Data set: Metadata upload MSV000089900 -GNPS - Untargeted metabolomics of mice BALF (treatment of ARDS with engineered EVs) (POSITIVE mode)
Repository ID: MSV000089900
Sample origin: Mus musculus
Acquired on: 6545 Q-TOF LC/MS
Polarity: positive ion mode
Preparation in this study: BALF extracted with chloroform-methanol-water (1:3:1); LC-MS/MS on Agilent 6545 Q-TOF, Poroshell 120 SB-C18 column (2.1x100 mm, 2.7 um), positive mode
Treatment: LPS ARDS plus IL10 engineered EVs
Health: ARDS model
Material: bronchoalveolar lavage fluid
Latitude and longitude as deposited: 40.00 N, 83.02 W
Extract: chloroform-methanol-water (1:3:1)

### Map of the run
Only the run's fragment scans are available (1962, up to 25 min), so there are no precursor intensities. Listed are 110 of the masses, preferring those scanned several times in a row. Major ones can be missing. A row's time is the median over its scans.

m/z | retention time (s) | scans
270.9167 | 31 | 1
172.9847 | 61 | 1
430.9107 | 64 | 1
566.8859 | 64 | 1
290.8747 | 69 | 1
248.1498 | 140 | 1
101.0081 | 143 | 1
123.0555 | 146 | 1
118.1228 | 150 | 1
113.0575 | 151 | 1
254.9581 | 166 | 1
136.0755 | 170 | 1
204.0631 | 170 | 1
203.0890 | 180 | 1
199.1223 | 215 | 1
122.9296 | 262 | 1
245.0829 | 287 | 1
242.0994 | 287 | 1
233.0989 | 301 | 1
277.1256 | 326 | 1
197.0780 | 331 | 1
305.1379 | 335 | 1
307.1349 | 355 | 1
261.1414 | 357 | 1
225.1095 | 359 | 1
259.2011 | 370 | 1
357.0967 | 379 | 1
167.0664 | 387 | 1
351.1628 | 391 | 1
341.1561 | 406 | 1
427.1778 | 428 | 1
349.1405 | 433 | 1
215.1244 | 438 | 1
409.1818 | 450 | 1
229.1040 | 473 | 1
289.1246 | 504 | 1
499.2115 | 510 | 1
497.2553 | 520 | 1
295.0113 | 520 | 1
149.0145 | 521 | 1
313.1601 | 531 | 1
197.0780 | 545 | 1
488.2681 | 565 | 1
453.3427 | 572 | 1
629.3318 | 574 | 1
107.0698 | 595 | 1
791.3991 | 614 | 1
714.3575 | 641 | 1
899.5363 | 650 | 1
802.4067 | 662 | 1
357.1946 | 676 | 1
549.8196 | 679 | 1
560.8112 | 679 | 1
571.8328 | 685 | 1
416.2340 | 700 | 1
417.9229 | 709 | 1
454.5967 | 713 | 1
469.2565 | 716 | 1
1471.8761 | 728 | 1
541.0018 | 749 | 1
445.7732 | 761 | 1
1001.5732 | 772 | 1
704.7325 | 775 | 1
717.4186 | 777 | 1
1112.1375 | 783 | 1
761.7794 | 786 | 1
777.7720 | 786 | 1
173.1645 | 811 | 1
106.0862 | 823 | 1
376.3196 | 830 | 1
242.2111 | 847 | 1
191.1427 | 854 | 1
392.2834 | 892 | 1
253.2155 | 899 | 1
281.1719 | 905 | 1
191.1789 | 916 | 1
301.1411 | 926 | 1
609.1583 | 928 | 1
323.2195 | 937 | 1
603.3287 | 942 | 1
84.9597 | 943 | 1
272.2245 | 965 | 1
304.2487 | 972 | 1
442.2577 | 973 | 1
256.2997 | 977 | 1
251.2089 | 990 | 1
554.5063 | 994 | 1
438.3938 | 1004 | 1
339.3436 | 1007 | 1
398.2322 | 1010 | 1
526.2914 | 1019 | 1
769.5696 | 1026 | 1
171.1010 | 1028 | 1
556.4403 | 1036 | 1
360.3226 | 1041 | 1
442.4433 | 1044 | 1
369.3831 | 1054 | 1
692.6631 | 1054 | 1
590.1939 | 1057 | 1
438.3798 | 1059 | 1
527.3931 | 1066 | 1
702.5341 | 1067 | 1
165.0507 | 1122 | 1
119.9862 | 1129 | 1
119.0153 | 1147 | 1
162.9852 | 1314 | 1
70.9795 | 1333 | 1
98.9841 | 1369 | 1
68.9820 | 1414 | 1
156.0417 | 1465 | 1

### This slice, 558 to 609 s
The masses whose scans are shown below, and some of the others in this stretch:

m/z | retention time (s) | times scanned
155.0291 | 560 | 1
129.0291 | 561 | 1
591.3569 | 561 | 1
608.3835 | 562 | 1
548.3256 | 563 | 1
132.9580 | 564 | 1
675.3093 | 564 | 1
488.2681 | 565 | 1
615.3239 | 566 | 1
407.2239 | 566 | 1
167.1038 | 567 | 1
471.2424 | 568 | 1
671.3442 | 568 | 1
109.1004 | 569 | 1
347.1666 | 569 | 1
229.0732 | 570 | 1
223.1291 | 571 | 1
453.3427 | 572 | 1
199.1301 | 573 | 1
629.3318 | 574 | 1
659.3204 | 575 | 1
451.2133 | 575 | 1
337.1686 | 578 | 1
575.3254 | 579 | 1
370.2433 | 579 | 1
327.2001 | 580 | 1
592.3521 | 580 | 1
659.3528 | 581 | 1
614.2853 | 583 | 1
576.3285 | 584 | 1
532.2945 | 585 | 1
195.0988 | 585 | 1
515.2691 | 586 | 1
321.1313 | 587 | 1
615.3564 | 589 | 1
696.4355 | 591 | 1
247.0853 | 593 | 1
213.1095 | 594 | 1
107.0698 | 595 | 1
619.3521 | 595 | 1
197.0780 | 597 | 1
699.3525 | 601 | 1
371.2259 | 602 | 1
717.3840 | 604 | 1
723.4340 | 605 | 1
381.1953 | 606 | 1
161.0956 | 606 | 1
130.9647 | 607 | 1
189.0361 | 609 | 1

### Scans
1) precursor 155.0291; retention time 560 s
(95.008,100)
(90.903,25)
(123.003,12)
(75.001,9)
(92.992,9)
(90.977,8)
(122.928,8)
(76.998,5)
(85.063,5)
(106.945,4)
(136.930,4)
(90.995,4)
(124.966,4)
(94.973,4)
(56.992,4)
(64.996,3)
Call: Losses from the precursor: CH4O to 123.003, C2H4O2 to 95.008. No formula scored well. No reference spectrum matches.

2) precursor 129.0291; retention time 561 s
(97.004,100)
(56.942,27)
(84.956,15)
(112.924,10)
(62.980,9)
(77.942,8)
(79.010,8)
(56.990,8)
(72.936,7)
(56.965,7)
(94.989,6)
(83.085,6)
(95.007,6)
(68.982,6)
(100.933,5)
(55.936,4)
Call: Reads as inorganic or metal-containing ion. This scan alone may not settle the call. (p = 0.70)

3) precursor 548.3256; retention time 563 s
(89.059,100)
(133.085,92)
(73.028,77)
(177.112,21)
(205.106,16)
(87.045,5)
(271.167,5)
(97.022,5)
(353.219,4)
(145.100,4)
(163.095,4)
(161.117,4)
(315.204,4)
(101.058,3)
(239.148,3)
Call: C23H50NO13+; most likely C23H46O13 as [M+NH4]+. No structure assigned. (p = 0.86). Class: Carboxylic acids and derivatives.
Annotated peaks: 73.028 = C3H5O2+ | 87.045 = C4H7O2+ | 89.059 = C4H9O2+ | 133.085 = C6H13O3+ | 145.100 = C11H13+ | 177.112 = C8H17O4+ | 205.106 = C9H17O5+ | 271.167 = C18H23O2+
Structure candidates for C23H46O13 [M+NH4]+, most likely first: O=COCCOCCOCCOCCOCCOCCOCCOCCOCCOCCOCCO (in silico) 20% | something else 80%

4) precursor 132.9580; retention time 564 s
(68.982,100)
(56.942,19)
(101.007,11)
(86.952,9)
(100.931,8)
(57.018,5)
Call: Reads as inorganic or metal-containing ion. (p = 0.80)

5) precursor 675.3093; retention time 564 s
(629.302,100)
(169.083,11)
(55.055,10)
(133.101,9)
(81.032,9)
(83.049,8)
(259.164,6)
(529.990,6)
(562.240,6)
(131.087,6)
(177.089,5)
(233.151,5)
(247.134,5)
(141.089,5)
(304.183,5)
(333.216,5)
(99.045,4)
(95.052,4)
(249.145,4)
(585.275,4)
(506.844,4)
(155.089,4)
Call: Losses from the precursor: CH2O2 to 629.302. Formula candidates: C29H47N4O14+, score 0.13. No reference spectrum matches.

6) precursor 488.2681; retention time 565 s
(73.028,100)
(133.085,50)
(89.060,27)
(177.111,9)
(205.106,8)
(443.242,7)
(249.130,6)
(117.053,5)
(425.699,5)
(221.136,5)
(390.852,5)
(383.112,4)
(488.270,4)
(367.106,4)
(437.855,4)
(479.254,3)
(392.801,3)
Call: Tentative composition C20H42NO12+. (p = 0.59).
Annotated peaks: 73.028 = C3H5O2+ | 89.060 = C4H9O2+ | 117.053 = C5H9O3+ | 133.085 = C6H13O3+ | 177.111 = C8H17O4+ | 205.106 = C9H17O5+ | 221.136 = C10H21O5+ | 249.130 = C11H21O6+ | 488.270 = C20H42NO12+ precursor
Structure candidates for C20H38O12 [M+NH4]+, most likely first: O=COCCOCCOCCOCCOCCOCCOCCOCCOCCOC=O (in silico) 12% | O=C(O)CCOCCOCCOCCOCCOCCOCCOCCOCCC(=O)O 7% | something else 81%

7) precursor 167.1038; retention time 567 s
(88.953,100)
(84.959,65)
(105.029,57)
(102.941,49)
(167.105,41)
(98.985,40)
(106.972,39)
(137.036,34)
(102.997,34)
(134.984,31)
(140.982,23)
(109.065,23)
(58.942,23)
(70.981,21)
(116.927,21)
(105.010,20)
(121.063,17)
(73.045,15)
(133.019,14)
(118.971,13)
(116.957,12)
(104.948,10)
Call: Composition C8H16NaO2+; not identified further. This ion alone may not settle the call. Some main peaks are unassigned, so the spectrum may be mixed.

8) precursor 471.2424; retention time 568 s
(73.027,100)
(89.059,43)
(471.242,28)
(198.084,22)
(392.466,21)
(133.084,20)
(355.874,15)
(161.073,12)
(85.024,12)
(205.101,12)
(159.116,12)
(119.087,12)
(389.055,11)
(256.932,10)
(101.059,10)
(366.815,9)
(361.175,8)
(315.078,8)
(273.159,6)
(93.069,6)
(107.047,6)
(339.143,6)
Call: C20H39O12+; most likely C20H38O12 as [M+H]+. No structure assigned. (p = 0.74).
Annotated peaks: 73.027 = C3H5O2+ | 89.059 = C4H9O2+ | 93.069 = C7H9+ | 101.059 = C5H9O2+ | 133.084 = C6H13O3+ | 159.116 = C12H15+ | 205.101 = C16H13+ | 339.143 = C17H23O7+ | 471.242 = C20H39O12+ precursor
Structure candidates for C20H38O12 [M+H]+, most likely first: O=C(O)CCOCCOCCOCCOCCOCCOCCOCCOCCC(=O)O 43% | COC(=O)COCCOCCOCCOCCOCCOCCOCCOCCC(=O)O 10% | COC(=O)COCCOCCOCCOCCOCCOCCOCCOCC(=O)OC 4% | something else 43%

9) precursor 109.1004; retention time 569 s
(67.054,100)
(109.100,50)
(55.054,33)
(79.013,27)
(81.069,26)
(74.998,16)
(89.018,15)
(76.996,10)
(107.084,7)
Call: Composition C8H13+; not identified further. (p = 0.99).
Annotated peaks: 55.054 = C4H7+ loss of C4H6 | 67.054 = C5H7+ loss of C3H6 | 81.069 = C6H9+ loss of C2H4 | 109.100 = C8H13+ precursor

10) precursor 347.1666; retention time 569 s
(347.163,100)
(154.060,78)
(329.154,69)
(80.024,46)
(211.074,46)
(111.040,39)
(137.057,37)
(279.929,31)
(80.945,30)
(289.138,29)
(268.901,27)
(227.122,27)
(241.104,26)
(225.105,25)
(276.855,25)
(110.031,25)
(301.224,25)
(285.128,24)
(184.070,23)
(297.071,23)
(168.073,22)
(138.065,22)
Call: Losses from the precursor: H2O to 329.154. No formula scored well. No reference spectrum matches.

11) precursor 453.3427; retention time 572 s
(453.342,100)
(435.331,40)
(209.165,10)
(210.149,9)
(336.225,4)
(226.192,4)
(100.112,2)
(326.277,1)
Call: Tentatively O=C1CCCCC(=O)NCCCCCCNC(=O)CCCCC(=O)NCCCCCCN1 (C24H44N4O4, [M+H]+). (p = 0.63). Class: Lactams.
Annotated peaks: 100.112 = C6H14N+ | 209.165 = C12H21N2O+ | 210.149 = C12H20NO2+ | 336.225 = C18H30N3O3+ | 435.331 = C24H43N4O3+ loss of H2O | 453.342 = C24H45N4O4+ precursor
Structure candidates for C24H44N4O4 [M+H]+, most likely first: O=C1CCCCC(=O)NCCCCCCNC(=O)CCCCC(=O)NCCCCCCN1 63% | O=C1CCCCCNC(=O)CCCCCNC(=O)CCCCCNC(=O)CCCCCN1 8% | something else 29%

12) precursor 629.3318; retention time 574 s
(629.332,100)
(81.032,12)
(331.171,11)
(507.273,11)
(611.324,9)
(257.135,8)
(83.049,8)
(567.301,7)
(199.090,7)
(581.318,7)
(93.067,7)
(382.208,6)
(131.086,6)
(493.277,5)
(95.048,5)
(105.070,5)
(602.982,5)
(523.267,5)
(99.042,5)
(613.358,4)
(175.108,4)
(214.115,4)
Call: No formula scored well. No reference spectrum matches.

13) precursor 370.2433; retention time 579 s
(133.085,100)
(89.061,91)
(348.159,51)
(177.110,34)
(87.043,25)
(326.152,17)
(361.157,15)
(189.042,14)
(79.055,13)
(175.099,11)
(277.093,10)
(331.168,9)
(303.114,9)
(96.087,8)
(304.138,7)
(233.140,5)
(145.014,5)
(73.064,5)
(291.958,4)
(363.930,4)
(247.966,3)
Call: No formula scored well. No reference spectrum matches.

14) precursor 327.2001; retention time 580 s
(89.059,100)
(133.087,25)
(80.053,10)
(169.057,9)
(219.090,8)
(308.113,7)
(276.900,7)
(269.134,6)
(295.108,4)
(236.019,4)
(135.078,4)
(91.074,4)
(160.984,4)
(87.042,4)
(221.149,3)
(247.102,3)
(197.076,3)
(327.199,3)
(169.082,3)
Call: Tentatively heptaethylene glycol, OCCOCCOCCOCCOCCOCCOCCO (C14H30O8, [M+H]+). (p = 0.58). Class: Organooxygen compounds.
Annotated peaks: 89.059 = C4H9O2+ | 327.199 = C14H31O8+ precursor
Structure candidates for C14H30O8 [M+H]+, most likely first: heptaethylene glycol, OCCOCCOCCOCCOCCOCCOCCO 58% | something else 42%

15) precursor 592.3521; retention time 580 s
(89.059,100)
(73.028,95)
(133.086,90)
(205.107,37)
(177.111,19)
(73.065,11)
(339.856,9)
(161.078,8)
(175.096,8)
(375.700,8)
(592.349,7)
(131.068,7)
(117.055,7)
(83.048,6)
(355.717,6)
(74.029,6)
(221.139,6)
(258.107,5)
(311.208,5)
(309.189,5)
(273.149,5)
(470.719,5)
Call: C25H54NO14+; most likely C25H50O14 as [M+NH4]+. No structure assigned. (p = 0.94). Class: Carboxylic acids and derivatives.
Annotated peaks: 73.028 = C3H5O2+ | 73.065 = C4H9O+ | 83.048 = C5H7O+ | 89.059 = C4H9O2+ | 117.055 = C5H9O3+ | 133.086 = C6H13O3+ | 175.096 = C8H15O4+ | 177.111 = C8H17O4+ | 205.107 = C9H17O5+ | 221.139 = C10H21O5+ | 273.149 = C17H21O3+ | 309.189 = C14H29O7+ | 592.349 = C25H54NO14+ precursor
Structure candidates for C25H50O14 [M+NH4]+, most likely first: O=COCCOCCOCCOCCOCCOCCOCCOCCOCCOCCOCCOCCO (in silico) 19% | COC(=O)COCCOCCOCCOCCOCCOCCOCCOCCOCCOCCOCCO 5% | O=C(O)CCOCCOCCOCCOCCOCCOCCOCCOCCOCCOCCOCCO 4% | something else 72%

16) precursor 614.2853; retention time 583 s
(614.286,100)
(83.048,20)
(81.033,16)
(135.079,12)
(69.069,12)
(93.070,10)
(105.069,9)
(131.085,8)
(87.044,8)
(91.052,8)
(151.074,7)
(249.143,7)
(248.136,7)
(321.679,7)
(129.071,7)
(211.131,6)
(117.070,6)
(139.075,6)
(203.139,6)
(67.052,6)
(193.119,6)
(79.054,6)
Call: No formula scored well. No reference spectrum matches.

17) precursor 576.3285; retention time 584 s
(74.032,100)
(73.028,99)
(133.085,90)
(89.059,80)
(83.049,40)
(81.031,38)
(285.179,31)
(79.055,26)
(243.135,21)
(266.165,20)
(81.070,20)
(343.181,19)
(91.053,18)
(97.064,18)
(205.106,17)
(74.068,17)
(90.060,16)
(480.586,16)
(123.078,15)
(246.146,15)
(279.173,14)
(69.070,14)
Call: C25H51O14+; most likely C25H50O14 as [M+H]+. No structure assigned. What was isolated is the M+1 isotope of that ion. (p = 0.71)

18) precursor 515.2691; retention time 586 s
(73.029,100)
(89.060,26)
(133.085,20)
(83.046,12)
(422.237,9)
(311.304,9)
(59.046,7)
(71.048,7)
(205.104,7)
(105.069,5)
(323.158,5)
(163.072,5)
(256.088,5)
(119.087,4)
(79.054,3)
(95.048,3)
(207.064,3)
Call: Tentative composition C22H43O13+. This scan alone may not settle the call. (p = 0.72).
Annotated peaks: 71.048 = C4H7O+ | 73.029 = C3H5O2+ | 89.060 = C4H9O2+ | 105.069 = C8H9+ | 133.085 = C6H13O3+
Structure candidates for C22H42O13 [M+H]+, most likely first: O=C(O)CCOCCOCCOCCOCCOCCOCCOCCOCCOCCC(=O)O 27% | COC(=O)COCCOCCOCCOCCOCCOCCOCCOCCOCC(=O)OC 6% | COC(=O)COCCOCCOCCOCCOCCOCCOCCOCCOCCC(=O)O 4% | something else 63%

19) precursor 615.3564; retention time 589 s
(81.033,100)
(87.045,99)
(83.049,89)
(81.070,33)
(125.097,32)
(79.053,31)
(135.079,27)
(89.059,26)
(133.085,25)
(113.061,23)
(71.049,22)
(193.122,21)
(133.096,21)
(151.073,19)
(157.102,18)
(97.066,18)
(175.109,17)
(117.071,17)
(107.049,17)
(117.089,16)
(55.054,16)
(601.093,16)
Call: No formula scored well. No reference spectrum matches.

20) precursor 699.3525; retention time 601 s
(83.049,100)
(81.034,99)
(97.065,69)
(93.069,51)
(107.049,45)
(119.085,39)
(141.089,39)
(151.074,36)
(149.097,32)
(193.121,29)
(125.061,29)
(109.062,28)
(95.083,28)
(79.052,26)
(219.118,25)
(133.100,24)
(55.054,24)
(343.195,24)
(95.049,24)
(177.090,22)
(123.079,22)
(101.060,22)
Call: No formula scored well. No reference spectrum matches.

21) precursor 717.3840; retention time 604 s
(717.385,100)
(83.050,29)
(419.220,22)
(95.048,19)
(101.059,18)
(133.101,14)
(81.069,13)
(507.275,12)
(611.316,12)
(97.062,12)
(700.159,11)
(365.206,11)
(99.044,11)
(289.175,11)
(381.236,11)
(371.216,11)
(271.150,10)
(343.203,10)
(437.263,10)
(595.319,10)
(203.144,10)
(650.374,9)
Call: Formula candidates: C40H53N4O8+, score 0.11. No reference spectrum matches.

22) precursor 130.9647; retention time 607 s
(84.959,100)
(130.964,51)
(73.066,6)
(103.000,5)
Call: Losses from the precursor: CH2O2 to 84.959. No formula scored well. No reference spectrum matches.

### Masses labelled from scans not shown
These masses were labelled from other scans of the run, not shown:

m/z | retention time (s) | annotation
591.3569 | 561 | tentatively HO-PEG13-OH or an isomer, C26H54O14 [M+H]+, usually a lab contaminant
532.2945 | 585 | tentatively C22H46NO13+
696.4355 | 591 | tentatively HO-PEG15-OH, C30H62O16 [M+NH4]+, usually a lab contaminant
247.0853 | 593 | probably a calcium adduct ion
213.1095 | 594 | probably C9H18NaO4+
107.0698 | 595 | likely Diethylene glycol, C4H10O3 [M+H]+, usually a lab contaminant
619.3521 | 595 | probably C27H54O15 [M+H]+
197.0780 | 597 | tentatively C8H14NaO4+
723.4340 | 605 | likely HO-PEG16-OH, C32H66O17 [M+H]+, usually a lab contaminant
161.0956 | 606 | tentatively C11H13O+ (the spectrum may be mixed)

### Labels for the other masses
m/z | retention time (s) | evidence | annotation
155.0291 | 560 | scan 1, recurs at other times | no label (perhaps background, or a peak's tail)
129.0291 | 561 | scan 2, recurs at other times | probably an inorganic or metal-containing ion (perhaps background, or a peak's tail)
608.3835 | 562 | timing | probably [M+NH4]+ of the molecule that gives 591.3569 (tentatively HO-PEG13-OH or an isomer), usually a lab contaminant
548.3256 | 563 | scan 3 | probably C23H46O13 [M+NH4]+
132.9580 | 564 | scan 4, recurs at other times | probably an inorganic or metal-containing ion (perhaps background, or a peak's tail)
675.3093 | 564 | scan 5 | no label
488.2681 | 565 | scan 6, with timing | probably [M+NH4]+ of the molecule that gives 471.2424 (C20H38O12)
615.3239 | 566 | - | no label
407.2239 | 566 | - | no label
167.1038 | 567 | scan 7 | probably C8H16NaO2+ (the spectrum may be mixed)
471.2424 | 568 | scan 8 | probably C20H38O12 [M+H]+
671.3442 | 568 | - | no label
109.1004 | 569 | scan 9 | C8H13+
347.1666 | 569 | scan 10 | no label
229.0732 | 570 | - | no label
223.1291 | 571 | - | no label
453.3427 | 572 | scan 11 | tentatively O=C1CCCCC(=O)NCCCCCCNC(=O)CCCCC(=O)NCCCCCCN1, C24H44N4O4 [M+H]+, usually a lab contaminant
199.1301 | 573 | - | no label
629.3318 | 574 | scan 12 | no label
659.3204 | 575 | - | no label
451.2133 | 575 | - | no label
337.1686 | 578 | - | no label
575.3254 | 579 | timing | probably [M+H]+ of the molecule that gives 592.3521 (C25H50O14)
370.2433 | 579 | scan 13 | no label
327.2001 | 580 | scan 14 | tentatively heptaethylene glycol, C14H30O8 [M+H]+, usually a lab contaminant
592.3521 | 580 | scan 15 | probably C25H50O14 [M+NH4]+
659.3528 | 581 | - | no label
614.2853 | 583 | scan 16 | no label
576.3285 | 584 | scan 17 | perhaps an isotope peak of C25H51O14+
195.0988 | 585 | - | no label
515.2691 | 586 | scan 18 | tentatively C22H43O13+
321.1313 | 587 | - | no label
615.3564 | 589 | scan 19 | no label
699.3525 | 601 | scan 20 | no label
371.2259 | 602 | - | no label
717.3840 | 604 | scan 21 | no label
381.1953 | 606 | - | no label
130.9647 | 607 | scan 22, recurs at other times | no label (perhaps background, or a peak's tail)
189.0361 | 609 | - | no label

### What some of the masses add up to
- At 561 s, 2 masses probably come from one molecule, tentatively HO-PEG13-OH or an isomer (C26H54O14), usually a lab contaminant: 591.3569 [M+H]+ and 608.3835 [M+NH4]+.
- At 568 s, 2 masses probably come from one molecule, C20H38O12: 471.2424 [M+H]+ and 488.2681 [M+NH4]+.
- At 580 s, 2 masses probably come from one molecule, C25H50O14: 592.3521 [M+NH4]+ and 575.3254 [M+H]+.